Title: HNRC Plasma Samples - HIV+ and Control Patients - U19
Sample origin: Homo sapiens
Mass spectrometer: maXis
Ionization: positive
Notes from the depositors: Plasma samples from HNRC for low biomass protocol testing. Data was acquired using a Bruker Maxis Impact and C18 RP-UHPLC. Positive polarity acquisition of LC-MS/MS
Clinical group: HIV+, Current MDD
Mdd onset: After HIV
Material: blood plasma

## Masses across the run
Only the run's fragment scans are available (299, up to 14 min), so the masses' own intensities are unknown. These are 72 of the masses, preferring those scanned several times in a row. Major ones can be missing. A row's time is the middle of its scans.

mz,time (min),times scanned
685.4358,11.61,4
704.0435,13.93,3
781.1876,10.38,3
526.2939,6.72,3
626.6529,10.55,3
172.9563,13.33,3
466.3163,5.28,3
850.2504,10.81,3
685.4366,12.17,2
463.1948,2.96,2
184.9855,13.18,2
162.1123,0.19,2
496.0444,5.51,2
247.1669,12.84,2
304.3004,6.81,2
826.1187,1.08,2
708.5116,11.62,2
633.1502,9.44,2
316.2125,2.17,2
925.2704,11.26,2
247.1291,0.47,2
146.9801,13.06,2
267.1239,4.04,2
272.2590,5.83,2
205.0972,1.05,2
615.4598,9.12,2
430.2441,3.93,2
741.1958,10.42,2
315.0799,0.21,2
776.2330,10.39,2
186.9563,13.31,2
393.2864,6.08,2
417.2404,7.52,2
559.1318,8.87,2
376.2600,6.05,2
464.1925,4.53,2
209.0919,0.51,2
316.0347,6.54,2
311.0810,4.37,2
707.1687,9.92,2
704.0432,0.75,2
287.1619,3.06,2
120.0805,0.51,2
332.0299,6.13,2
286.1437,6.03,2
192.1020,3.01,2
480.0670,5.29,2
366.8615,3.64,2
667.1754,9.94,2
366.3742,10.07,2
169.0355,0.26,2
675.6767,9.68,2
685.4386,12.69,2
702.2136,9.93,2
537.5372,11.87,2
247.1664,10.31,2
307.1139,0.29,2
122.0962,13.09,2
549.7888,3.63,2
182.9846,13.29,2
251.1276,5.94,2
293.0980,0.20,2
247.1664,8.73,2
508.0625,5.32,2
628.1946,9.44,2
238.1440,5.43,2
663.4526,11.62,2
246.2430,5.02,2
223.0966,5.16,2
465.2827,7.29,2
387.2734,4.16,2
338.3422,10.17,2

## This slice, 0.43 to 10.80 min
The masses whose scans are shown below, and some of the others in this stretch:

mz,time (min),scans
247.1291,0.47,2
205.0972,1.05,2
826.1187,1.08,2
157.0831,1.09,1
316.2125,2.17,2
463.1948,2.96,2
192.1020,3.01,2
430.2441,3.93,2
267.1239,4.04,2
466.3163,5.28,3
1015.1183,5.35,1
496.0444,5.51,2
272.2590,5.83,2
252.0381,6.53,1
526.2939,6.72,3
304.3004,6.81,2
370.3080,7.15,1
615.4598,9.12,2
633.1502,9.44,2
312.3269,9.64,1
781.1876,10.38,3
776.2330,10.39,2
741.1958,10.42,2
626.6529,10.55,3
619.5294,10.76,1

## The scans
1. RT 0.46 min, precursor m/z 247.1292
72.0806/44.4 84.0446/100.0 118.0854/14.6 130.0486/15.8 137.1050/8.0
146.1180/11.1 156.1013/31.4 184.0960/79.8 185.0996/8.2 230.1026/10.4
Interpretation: [M+H]+ of C10H18N2O5; best candidate, uncertain: gamma-glutamylvaline, CC(C)C(NC(=O)CCC(N)C(=O)O)C(=O)O.
Peak formulas, by exact mass:
  72.0806: C4H10N+
  84.0446: C4H6NO+
  118.0854: C5H12NO2+
  146.1180: C7H16NO2+
  156.1013: C8H14NO2+
  184.0960: C9H14NO3+
  230.1026: C10H16NO5+
Ranked candidates for C10H18N2O5 [M+H]+:
  gamma-glutamylvaline, CC(C)C(NC(=O)CCC(N)C(=O)O)C(=O)O: 0.55
  2-amino-5-[[(1S)-1-carboxybutyl]amino]-5-oxopentanoic acid, CCCC(NC(=O)CCC(N)C(=O)O)C(=O)O: 0.04
  H-glu-val-oh, CC(C)C(NC(=O)C(N)CCC(=O)O)C(=O)O: 0.03
  not listed: 0.38

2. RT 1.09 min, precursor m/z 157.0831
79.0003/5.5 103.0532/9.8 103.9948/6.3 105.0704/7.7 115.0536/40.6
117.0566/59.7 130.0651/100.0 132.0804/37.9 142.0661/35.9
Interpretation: Not annotated.

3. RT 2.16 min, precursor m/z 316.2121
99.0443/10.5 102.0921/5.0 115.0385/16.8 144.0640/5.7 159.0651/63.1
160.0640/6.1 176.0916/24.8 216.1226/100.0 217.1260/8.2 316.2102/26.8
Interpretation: [M+H]+ of C16H29NO5; best candidate, uncertain: COC(=O)CCC(=O)OCCN1C(C)(C)CC(O)CC1(C)C.
Peak formulas, by exact mass:
  99.0443: C5H7O2+
  102.0921: C5H12NO+
  115.0385: C5H7O3+
  159.0651: C7H11O4+
  176.0916: C7H14NO4+
  216.1226: C10H18NO4+
  316.2102: precursor
Ranked candidates for C16H29NO5 [M+H]+:
  COC(=O)CCC(=O)OCCN1C(C)(C)CC(O)CC1(C)C: 0.64
  C=C(CC(=O)OC)OOCCN1C(C)(C)CC(O)CC1(C)C: 0.06
  COC(=O)CCC(=O)OCCN1C(C)(C)CCC(O)C1(C)C: 0.03
  not listed: 0.27

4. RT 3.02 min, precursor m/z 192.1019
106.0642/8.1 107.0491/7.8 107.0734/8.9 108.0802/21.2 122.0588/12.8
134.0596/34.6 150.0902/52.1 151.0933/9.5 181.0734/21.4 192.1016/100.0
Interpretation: Ion formula probably C11H14NO2+. This spectrum alone may not be enough to confirm it.
Peak formulas, by exact mass:
  106.0642: C7H8N+
  107.0491: C7H7O+
  107.0734: C7H9N+•
  108.0802: C7H10N+
  134.0596: C8H8NO+
  150.0902: C9H12NO+
  192.1016: precursor

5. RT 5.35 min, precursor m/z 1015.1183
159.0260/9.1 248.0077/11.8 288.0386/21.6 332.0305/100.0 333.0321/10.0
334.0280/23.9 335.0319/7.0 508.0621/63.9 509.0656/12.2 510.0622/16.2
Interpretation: Ion formula probably C40H35Cl2F6N2O18+. This ion alone may not settle the call.

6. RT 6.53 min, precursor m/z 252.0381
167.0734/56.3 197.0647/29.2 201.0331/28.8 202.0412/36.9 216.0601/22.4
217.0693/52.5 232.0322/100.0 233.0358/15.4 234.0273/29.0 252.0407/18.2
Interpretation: Losses from the precursor: H2O to 234.0273, HF to 232.0322, HCl to 216.0601.

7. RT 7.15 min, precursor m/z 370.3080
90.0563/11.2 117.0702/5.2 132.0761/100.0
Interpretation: C20H40N3O3+; most likely C20H39N3O3 as [M+H]+. No structure assigned. This scan alone may not settle the call.
Peak formulas, by exact mass:
  117.0702: C9H9+
  132.0761: C4H10N3O2+

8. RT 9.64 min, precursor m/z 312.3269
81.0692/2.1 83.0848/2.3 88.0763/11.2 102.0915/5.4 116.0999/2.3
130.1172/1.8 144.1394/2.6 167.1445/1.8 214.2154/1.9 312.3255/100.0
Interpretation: C20H42NO+; most likely C20H41NO as [M+H]+. No structure assigned.
Peak formulas, by exact mass:
  81.0692: C6H9+
  83.0848: C6H11+
  88.0763: C4H10NO+
  102.0915: C5H12NO+
  214.2154: C13H28NO+
  312.3255: precursor

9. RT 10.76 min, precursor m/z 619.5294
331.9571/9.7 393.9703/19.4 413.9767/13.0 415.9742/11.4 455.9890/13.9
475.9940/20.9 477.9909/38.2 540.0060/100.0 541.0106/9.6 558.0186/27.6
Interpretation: Ion formula C39H71O5+; adduct and structure open. Much of the strong signal is not assigned to this ion.

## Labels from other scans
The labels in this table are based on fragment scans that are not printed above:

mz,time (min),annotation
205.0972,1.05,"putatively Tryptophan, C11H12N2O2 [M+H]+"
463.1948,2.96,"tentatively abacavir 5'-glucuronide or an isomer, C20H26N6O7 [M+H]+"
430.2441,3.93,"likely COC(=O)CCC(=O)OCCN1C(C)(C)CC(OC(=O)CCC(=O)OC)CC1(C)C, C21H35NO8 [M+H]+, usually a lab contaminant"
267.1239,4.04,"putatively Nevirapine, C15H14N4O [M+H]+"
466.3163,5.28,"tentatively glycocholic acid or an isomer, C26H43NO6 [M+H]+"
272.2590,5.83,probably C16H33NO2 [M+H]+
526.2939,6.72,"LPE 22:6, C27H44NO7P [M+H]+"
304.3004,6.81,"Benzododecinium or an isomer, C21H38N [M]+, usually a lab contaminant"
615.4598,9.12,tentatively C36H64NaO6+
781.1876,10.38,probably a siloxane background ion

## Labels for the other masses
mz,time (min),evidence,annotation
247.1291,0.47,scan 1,"tentatively gamma-glutamylvaline, C10H18N2O5 [M+H]+"
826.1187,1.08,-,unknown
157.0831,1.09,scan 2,unknown
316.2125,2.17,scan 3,"tentatively COC(=O)CCC(=O)OCCN1C(C)(C)CC(O)CC1(C)C, C16H29NO5 [M+H]+, usually a lab contaminant"
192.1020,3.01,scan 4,tentatively C11H14NO2+
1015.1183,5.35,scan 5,tentatively C40H35Cl2F6N2O18+
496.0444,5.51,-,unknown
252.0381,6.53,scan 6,unknown
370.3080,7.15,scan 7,probably C20H39N3O3 [M+H]+
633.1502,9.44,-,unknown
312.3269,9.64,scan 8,probably C20H41NO [M+H]+
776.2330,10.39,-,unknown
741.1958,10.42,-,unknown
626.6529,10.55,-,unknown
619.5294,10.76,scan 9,probably C39H71O5+ (the spectrum may be mixed)